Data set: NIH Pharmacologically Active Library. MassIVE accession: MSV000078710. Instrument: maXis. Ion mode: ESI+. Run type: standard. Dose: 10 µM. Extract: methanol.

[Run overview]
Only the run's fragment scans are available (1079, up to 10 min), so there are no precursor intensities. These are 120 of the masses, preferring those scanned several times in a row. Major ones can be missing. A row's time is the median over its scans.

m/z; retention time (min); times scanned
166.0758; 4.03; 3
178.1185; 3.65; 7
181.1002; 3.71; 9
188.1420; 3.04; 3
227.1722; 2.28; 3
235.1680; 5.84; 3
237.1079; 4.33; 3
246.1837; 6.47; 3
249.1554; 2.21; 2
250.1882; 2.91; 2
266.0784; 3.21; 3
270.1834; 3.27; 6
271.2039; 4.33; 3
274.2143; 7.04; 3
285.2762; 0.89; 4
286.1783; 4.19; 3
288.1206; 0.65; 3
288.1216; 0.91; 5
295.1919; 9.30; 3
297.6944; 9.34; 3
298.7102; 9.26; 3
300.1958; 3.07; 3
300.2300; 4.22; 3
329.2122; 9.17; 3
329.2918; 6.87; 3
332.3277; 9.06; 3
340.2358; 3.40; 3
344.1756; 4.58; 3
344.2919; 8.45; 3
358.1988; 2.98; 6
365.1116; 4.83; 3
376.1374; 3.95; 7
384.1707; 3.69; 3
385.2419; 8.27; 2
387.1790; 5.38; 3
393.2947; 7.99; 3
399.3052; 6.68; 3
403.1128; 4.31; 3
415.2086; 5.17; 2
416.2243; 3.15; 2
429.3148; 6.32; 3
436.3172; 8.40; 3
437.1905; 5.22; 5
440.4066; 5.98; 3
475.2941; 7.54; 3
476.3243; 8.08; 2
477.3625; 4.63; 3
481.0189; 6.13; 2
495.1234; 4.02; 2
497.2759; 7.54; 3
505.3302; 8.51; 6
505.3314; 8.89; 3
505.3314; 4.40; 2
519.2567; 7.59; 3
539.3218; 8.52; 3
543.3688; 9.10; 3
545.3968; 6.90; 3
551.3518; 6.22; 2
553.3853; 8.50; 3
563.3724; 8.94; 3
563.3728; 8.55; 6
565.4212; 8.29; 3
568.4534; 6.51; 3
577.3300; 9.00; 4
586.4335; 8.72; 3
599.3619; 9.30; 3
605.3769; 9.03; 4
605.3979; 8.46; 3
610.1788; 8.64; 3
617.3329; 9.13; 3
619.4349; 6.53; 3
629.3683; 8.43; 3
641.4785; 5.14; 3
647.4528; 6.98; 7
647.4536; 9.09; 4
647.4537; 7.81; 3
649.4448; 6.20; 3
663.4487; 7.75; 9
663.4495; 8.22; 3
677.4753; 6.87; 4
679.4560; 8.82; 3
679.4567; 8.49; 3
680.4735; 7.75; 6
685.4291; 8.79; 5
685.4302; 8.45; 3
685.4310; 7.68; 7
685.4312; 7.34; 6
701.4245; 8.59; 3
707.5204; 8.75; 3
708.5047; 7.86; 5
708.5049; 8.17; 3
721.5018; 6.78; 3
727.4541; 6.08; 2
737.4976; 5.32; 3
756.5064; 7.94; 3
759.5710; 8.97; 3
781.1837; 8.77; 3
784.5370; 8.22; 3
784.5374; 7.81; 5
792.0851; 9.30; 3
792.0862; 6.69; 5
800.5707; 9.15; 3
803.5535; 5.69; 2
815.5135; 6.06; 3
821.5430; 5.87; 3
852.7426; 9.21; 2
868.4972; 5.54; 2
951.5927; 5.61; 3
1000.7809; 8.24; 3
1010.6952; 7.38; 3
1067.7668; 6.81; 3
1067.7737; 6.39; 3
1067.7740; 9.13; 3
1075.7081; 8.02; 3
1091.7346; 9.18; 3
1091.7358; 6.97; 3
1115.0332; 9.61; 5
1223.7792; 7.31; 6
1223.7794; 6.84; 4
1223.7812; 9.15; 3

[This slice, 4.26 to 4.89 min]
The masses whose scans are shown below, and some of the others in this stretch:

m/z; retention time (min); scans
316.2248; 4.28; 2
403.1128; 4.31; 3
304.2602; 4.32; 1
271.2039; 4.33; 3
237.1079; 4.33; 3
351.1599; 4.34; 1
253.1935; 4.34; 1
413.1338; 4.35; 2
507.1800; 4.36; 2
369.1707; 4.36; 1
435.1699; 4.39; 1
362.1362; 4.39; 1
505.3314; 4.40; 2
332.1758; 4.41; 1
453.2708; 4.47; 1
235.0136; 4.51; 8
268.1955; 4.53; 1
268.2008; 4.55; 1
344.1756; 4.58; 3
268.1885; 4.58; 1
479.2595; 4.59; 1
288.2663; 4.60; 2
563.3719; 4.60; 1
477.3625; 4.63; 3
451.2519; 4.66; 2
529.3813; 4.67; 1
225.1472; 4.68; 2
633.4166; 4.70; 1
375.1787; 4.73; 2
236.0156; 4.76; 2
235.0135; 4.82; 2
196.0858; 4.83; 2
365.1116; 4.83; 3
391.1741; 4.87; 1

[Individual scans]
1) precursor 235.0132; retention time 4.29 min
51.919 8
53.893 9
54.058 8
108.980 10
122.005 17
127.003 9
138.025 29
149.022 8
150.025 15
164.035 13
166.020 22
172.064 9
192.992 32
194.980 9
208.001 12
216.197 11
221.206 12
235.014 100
Tentatively Riluzole, Nc1nc2ccc(OC(F)(F)F)cc2s1 (C8H5F3N2OS, [M+H]+). Confidence 0.58.
Fragment ions:
235.014 = precursor
208.001 = C7H5F3NOS+ (HCN lost)
192.992 = C7H4F3OS+ (CH2N2 lost)
149.022 = C6H4F3O+ (C2H2N2S lost)
Candidates for C8H5F3N2OS [M+H]+, with the chance of each:
Riluzole, Nc1nc2ccc(OC(F)(F)F)cc2s1 (0.58)
5-(trifluoromethoxy)-1,3-benzothiazol-2-amine, Nc1nc2cc(OC(F)(F)F)ccc2s1 (0.05)
other (0.37)

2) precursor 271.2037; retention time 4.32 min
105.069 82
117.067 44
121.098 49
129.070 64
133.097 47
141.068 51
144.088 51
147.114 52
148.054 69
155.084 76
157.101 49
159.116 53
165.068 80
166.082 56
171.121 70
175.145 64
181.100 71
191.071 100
Ion formula C19H27O+; adduct and structure open. A better scan would help confirm this. Much of the strong signal is not assigned to this ion.

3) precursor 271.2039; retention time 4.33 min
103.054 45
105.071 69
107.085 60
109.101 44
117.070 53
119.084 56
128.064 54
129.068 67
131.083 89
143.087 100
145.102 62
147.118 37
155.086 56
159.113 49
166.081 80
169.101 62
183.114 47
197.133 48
Ion formula C19H27O+; adduct and structure open. Much of the strong signal is not assigned to this ion.

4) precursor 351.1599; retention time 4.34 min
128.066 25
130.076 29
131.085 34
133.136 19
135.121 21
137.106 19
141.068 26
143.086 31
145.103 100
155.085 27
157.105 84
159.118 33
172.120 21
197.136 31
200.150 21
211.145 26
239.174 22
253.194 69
Tentative composition C19H27O4S+. This ion alone may not settle the call. Confidence 0.73.
Fragment ions:
253.194 = C19H25+ (H2O4S lost)
197.136 = C12H21S+
157.105 = C9H17S+
155.085 = C12H11+
145.103 = C8H17S+
143.086 = C11H11+
141.068 = C11H9+
131.085 = C10H11+

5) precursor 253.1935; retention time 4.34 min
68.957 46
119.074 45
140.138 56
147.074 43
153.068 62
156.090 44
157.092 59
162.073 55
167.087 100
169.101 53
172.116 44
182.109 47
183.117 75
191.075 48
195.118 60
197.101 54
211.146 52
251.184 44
Tentative composition C19H25+. This ion alone may not settle the call. Much of the strong signal is not assigned to this ion.

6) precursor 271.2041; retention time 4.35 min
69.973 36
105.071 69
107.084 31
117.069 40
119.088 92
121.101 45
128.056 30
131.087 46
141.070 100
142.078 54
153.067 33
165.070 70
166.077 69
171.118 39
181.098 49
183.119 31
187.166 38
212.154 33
Ion formula C19H27O+; adduct and structure open. A better scan would help confirm this. Much of the strong signal is not assigned to this ion.

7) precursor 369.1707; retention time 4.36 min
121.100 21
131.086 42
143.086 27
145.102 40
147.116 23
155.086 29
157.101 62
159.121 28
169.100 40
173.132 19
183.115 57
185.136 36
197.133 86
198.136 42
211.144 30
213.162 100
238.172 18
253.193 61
[M+H]+ of C19H28O5S; probably dehydroepiandrosterone sulfate, CC12CCC3C(CC=C4CC(OS(=O)(=O)O)CCC43C)C1CCC2=O or a near isomer. Confidence 0.82.
Fragment ions:
213.162 = C16H21+
185.136 = C11H21S+
183.115 = C14H15+
173.132 = C13H17+
169.100 = C13H13+
159.121 = C9H19S+
157.101 = C12H13+
155.086 = C12H11+
147.116 = C11H15+
145.102 = C11H13+
143.086 = C11H11+
131.086 = C10H11+
121.100 = C9H13+
Candidates for C19H28O5S [M+H]+, with the chance of each:
dehydroepiandrosterone sulfate, CC12CCC3C(CC=C4CC(OS(=O)(=O)O)CCC43C)C1CCC2=O (0.42)
CC1CC2C(CC=C3CC(OS(=O)(=O)O)CCC32C)C2CCC(=O)C12 (0.16)
CC12CCC3C(CC=C4CC(OSOOO)CCC43C)C1CCC2=O (0.03)
other (0.39)

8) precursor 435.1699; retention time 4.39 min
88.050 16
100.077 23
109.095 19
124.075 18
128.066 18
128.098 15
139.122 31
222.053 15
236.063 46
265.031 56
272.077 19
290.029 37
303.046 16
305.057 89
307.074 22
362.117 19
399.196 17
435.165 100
Tentatively Flupenthixol, OCCN1CCN(CCC=C2c3ccccc3Sc3ccc(C(F)(F)F)cc32)CC1 (C23H25F3N2OS, [M+H]+). Confidence 0.61.
Fragment ions:
362.117 = C20H19F3NS+ (C3H7NO lost)
303.046 = C17H10F3S+
265.031 = C14H8F3S+
139.122 = C8H15N2+
128.066 = C4H9F3N+
124.075 = C7H10NO+
100.077 = C5H10NO+
Candidates for C23H25F3N2OS [M+H]+, with the chance of each:
Flupenthixol, OCCN1CCN(CCC=C2c3ccccc3Sc3ccc(C(F)(F)F)cc32)CC1 (0.61)
other (0.39)

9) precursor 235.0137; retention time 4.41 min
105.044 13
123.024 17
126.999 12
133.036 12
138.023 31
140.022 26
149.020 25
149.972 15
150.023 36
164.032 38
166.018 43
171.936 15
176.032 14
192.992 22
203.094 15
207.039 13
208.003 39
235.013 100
C8H5F3N2OS, seen as [M+H]+; assigned to Riluzole, Nc1nc2ccc(OC(F)(F)F)cc2s1. Confidence 0.94.
Fragment ions:
235.013 = precursor
208.003 = C7H5F3NOS+ (HCN lost)
192.992 = C7H4F3OS+ (CH2N2 lost)
176.032 = C7H5F3NO+ (CHNS lost)
164.032 = C6H5F3NO+ (C2HNS lost)
149.020 = C6H4F3O+ (C2H2N2S lost)
123.024 = C7H4FO+
Candidates for C8H5F3N2OS [M+H]+, with the chance of each:
Riluzole, Nc1nc2ccc(OC(F)(F)F)cc2s1 (0.94)
other (0.06)

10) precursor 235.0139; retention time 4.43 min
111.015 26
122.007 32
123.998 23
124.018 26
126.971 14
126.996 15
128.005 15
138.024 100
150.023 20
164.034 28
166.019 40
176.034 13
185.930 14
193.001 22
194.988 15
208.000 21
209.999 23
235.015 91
Tentatively Riluzole, Nc1nc2ccc(OC(F)(F)F)cc2s1 (C8H5F3N2OS, [M+H]+). Confidence 0.58.
Fragment ions:
235.015 = precursor
193.001 = C6H4F3N2S+ (C2H2O lost)
126.996 = C4H3N2OS+
124.018 = C6H3FNO+
111.015 = C2H2F3N2+
Candidates for C8H5F3N2OS [M+H]+, with the chance of each:
Riluzole, Nc1nc2ccc(OC(F)(F)F)cc2s1 (0.58)
5-(trifluoromethoxy)-1,3-benzothiazol-2-amine, Nc1nc2cc(OC(F)(F)F)ccc2s1 (0.05)
other (0.37)

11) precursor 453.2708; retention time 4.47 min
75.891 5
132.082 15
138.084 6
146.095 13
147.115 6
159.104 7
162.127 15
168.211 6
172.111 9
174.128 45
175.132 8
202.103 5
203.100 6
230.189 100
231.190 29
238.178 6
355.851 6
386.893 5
Tentatively Repaglinide, CCOc1cc(CC(=O)NC(CC(C)C)c2ccccc2N2CCCCC2)ccc1C(=O)O (C27H36N2O4, [M+H]+). Confidence 0.58. Likely class: Piperidines.
Fragment ions:
238.178 = C14H24NO2+
230.189 = C16H24N+
203.100 = C8H15N2O4+
174.128 = C12H16N+
172.111 = C12H14N+
162.127 = C11H16N+
147.115 = C11H15+
146.095 = C10H12N+
Candidates for C27H36N2O4 [M+H]+, with the chance of each:
Repaglinide, CCOc1cc(CC(=O)NC(CC(C)C)c2ccccc2N2CCCCC2)ccc1C(=O)O (0.58)
CCOC(=O)c1ccc(CC(=O)NC(CC(C)C)c2ccccc2N2CCCCC2)cc1O (0.08)
COCc1cc(CC(=O)NC(CC(C)C)c2ccccc2N2CCCCC2)ccc1C(=O)O (0.08)
other (0.26)

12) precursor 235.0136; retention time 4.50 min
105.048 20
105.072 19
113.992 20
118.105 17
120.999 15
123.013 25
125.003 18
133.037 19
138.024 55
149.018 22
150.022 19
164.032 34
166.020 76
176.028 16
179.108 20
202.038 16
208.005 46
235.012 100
Tentatively Riluzole, Nc1nc2ccc(OC(F)(F)F)cc2s1 (C8H5F3N2OS, [M+H]+). Confidence 0.58.
Fragment ions:
235.012 = precursor
208.005 = C7H5F3NOS+ (HCN lost)
164.032 = C6H5F3NO+ (C2HNS lost)
Candidates for C8H5F3N2OS [M+H]+, with the chance of each:
Riluzole, Nc1nc2ccc(OC(F)(F)F)cc2s1 (0.58)
5-(trifluoromethoxy)-1,3-benzothiazol-2-amine, Nc1nc2cc(OC(F)(F)F)ccc2s1 (0.07)
other (0.35)

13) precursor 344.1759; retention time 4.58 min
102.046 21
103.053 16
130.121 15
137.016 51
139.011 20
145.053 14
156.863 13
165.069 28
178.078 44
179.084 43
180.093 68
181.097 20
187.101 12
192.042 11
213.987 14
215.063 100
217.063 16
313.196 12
Clemastine, CN1CCCC1CCOC(C)(c1ccccc1)c1ccc(Cl)cc1 or a close isomer (C21H26ClNO, [M+H]+). Confidence 0.94.
Fragment ions:
215.063 = C14H12Cl+
179.084 = C14H11+
165.069 = C13H9+
137.016 = C8H6Cl+
130.121 = C7H16NO+
103.053 = C8H7+
Candidates for C21H26ClNO [M+H]+, with the chance of each:
Clemastine, CN1CCCC1CCOC(C)(c1ccccc1)c1ccc(Cl)cc1 (0.28)
other (0.72)

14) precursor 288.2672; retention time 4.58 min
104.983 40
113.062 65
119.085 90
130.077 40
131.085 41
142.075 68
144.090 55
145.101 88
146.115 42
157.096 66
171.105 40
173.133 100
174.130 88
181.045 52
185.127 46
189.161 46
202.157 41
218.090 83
Tentative composition C20H34N+. Much of the strong signal is not assigned to this ion.

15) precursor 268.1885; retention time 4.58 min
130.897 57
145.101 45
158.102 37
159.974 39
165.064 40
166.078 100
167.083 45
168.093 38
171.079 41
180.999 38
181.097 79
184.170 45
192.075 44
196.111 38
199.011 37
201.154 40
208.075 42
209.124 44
Tentative composition C15H26NO3+. A better scan would help confirm this. Much of the strong signal is not assigned to this ion.

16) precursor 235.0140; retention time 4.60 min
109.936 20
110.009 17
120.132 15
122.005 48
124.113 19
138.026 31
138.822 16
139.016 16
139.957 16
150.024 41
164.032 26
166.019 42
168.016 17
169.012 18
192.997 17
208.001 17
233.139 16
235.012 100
Tentatively Riluzole, Nc1nc2ccc(OC(F)(F)F)cc2s1 (C8H5F3N2OS, [M+H]+). Confidence 0.58.
Fragment ions:
235.012 = precursor
169.012 = C8H6FOS+ (F2N2 lost)
164.032 = C6H5F3NO+ (C2HNS lost)
Candidates for C8H5F3N2OS [M+H]+, with the chance of each:
Riluzole, Nc1nc2ccc(OC(F)(F)F)cc2s1 (0.58)
other (0.42)

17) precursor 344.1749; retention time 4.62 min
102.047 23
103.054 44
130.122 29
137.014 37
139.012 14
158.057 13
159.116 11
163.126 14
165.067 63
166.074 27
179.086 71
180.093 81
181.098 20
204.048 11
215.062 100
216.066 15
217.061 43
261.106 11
Clemastine, CN1CCCC1CCOC(C)(c1ccccc1)c1ccc(Cl)cc1 or a close isomer (C21H26ClNO, [M+H]+). Confidence 0.95.
Fragment ions:
261.106 = C16H18ClO+ (C5H9N lost)
215.062 = C14H12Cl+
179.086 = C14H11+
163.126 = C9H20Cl+
159.116 = C12H15+
137.014 = C8H6Cl+
130.122 = C7H16NO+
103.054 = C8H7+
Candidates for C21H26ClNO [M+H]+, with the chance of each:
Clemastine, CN1CCCC1CCOC(C)(c1ccccc1)c1ccc(Cl)cc1 (0.28)
other (0.72)

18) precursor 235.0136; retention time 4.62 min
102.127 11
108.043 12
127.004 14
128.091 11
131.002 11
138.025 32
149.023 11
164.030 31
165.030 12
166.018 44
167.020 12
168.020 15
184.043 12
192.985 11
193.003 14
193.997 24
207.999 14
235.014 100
Tentatively Riluzole, Nc1nc2ccc(OC(F)(F)F)cc2s1 (C8H5F3N2OS, [M+H]+).

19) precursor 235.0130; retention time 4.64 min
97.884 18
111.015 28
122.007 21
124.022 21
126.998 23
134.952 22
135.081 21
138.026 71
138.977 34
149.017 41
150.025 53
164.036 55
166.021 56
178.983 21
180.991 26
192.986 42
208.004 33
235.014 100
Tentatively Riluzole, Nc1nc2ccc(OC(F)(F)F)cc2s1 (C8H5F3N2OS, [M+H]+). Confidence 0.58.
Fragment ions:
235.014 = precursor
208.004 = C7H5F3NOS+ (HCN lost)
180.991 = C6H4F3OS+ (C2H2N2 lost)
124.022 = C6H6NS+
111.015 = C2H2F3N2+
Candidates for C8H5F3N2OS [M+H]+, with the chance of each:
Riluzole, Nc1nc2ccc(OC(F)(F)F)cc2s1 (0.58)
5-(trifluoromethoxy)-1,3-benzothiazol-2-amine, Nc1nc2cc(OC(F)(F)F)ccc2s1 (0.03)
other (0.39)

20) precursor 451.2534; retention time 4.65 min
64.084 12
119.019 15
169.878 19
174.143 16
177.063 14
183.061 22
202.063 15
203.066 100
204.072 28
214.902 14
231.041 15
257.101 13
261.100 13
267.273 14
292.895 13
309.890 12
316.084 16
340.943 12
Tentatively Vanoxerine, Fc1ccc(C(OCCN2CCN(CCCc3ccccc3)CC2)c2ccc(F)cc2)cc1 (C28H32F2N2O, [M+H]+).

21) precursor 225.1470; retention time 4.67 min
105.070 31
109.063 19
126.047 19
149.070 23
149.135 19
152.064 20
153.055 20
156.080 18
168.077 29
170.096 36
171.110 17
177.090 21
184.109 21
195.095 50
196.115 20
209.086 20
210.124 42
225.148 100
Tentative composition C13H21O3+. A better scan would help confirm this. Much of the strong signal is not assigned to this ion.

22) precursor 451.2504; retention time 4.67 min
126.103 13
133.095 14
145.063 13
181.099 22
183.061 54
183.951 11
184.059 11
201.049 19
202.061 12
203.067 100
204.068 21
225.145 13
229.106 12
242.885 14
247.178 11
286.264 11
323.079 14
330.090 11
Tentatively Vanoxerine, Fc1ccc(C(OCCN2CCN(CCCc3ccccc3)CC2)c2ccc(F)cc2)cc1 (C28H32F2N2O, [M+H]+). Confidence 0.58.
Fragment ions:
247.178 = C15H23N2O+
225.145 = C14H19F2+
203.067 = C13H9F2+
201.049 = C13H7F2+
181.099 = C14H13+
145.063 = C10H9O+
Candidates for C28H32F2N2O [M+H]+, with the chance of each:
Vanoxerine, Fc1ccc(C(OCCN2CCN(CCCc3ccccc3)CC2)c2ccc(F)cc2)cc1 (0.58)
other (0.42)

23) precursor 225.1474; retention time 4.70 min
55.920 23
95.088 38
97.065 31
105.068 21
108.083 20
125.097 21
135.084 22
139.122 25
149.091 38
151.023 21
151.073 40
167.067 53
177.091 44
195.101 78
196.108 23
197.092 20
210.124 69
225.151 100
Tentative composition C13H21O3+.

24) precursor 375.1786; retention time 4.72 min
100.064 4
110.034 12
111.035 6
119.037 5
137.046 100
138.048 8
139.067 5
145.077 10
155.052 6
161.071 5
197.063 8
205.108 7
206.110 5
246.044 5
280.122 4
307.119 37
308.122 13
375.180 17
Tentative composition C20H24N4NaO2+. This ion alone may not settle the call. Confidence 0.59.
Fragment ions:
375.180 = precursor
205.108 = C10H13N4O+
161.071 = C9H9N2O+
145.077 = C9H9N2+
137.046 = C5H5N4O+

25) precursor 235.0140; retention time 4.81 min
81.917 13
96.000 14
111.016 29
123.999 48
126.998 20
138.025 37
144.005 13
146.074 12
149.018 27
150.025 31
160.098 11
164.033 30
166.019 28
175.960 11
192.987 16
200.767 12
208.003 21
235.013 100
C8H5F3N2OS, seen as [M+H]+; assigned to Riluzole, Nc1nc2ccc(OC(F)(F)F)cc2s1. Confidence 1.00.
Fragment ions:
235.013 = precursor
208.003 = C7H5F3NOS+ (HCN lost)
164.033 = C6H5F3NO+ (C2HNS lost)
144.005 = C6HF3N+ (C2H5NOS lost)
111.016 = C2H2F3N2+
Candidates for C8H5F3N2OS [M+H]+, with the chance of each:
Riluzole, Nc1nc2ccc(OC(F)(F)F)cc2s1 (1.00)
other (0.00)

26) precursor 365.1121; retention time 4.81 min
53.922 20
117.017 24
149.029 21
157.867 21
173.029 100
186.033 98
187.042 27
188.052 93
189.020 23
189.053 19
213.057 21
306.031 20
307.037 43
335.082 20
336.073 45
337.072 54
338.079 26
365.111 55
Tentative composition C21H21N2S2+. Confidence 0.75.
Fragment ions:
365.111 = precursor
307.037 = C17H11N2S2+ (C4H10 lost)
188.052 = C11H10NS+

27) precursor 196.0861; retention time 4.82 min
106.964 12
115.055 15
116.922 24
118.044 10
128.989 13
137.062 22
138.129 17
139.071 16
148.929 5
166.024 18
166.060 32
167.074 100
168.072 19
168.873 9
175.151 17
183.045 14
Tentative composition C12H10N3+. A better scan would help confirm this. Much of the strong signal is not assigned to this ion.

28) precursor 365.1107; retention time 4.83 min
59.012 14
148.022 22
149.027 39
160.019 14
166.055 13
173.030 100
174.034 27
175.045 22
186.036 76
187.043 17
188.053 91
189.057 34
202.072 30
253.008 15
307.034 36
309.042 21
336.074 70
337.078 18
Tentative composition C21H21N2S2+. Confidence 0.75. Likely class: Benzothiazoles.
Fragment ions:
307.034 = C17H11N2S2+ (C4H10 lost)
188.053 = C11H10NS+
186.036 = C11H8NS+
148.022 = C8H6NS+

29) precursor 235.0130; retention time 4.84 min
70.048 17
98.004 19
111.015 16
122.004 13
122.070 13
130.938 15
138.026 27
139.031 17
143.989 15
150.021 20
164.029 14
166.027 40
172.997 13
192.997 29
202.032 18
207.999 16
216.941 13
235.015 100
Ion formula C8H6F3N2OS+; adduct and structure open.

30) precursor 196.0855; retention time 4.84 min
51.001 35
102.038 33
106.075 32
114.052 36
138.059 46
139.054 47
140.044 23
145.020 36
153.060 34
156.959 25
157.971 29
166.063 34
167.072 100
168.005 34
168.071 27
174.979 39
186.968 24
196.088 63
Ion formula C12H10N3+; adduct and structure open. A better scan would help confirm this. Much of the strong signal is not assigned to this ion.

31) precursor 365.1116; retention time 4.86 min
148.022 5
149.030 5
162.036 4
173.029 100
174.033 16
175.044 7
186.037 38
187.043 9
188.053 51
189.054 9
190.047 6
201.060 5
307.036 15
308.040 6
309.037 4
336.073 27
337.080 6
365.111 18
Ion C21H21N2S2+, likely [M]+ of C21H21N2S2; structure open. Confidence 0.83. Likely class: Benzothiazoles.
Fragment ions:
365.111 = precursor
337.080 = C19H17N2S2+ (C2H4 lost)
307.036 = C17H11N2S2+ (C4H10 lost)
188.053 = C11H10NS+
186.037 = C11H8NS+
148.022 = C8H6NS+
Candidates for C21H21N2S2 [M]+, with the chance of each:
alazanine, CCN1C(=CC=Cc2sc3ccccc3[n+]2CC)Sc2ccccc21 (0.24)
other (0.76)

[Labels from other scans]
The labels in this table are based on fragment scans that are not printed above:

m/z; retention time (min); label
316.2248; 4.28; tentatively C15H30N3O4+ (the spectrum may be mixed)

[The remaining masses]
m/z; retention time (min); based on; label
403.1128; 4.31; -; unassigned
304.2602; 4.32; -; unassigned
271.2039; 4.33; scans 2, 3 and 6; probably C19H27O+ (the spectrum may be mixed)
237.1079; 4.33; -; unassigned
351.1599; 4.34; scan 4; tentatively C19H27O4S+
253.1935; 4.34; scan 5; tentatively C19H25+ (the spectrum may be mixed)
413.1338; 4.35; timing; probably [M+2Na-H]+ of the molecule that gives 369.1707 (likely dehydroepiandrosterone sulfate or an isomer)
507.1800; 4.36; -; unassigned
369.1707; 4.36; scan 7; likely dehydroepiandrosterone sulfate or an isomer, C19H28O5S [M+H]+
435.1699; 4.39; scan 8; tentatively Flupenthixol, C23H25F3N2OS [M+H]+
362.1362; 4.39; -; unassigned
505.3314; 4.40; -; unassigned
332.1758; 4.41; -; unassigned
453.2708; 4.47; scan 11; tentatively Repaglinide, C27H36N2O4 [M+H]+
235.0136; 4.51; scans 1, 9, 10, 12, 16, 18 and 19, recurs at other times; Riluzole, C8H5F3N2OS [M+H]+ (perhaps background, or a peak's tail)
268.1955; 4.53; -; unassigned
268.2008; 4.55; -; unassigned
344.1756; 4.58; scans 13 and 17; Clemastine or an isomer, C21H26ClNO [M+H]+
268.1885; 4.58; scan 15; tentatively C15H26NO3+ (the spectrum may be mixed)
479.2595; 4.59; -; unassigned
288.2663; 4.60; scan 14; tentatively C20H34N+ (the spectrum may be mixed)
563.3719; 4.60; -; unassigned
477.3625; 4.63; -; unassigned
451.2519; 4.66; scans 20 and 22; tentatively Vanoxerine, C28H32F2N2O [M+H]+
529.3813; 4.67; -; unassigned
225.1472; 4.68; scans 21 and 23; tentatively C13H21O3+ (the spectrum may be mixed)
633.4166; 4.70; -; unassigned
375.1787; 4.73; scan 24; tentatively C20H24N4NaO2+
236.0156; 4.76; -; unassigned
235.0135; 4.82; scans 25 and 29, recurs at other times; Riluzole, C8H5F3N2OS [M+H]+ (perhaps background, or a peak's tail)
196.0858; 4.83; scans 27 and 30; tentatively C12H10N3+ (the spectrum may be mixed)
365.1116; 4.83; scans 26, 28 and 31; probably C21H21N2S2 [M]+
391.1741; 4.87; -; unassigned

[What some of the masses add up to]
- At 4.36 min, 2 masses probably come from one molecule, likely dehydroepiandrosterone sulfate or an isomer (C19H28O5S): 369.1707 [M+H]+ and 413.1338 [M+2Na-H]+.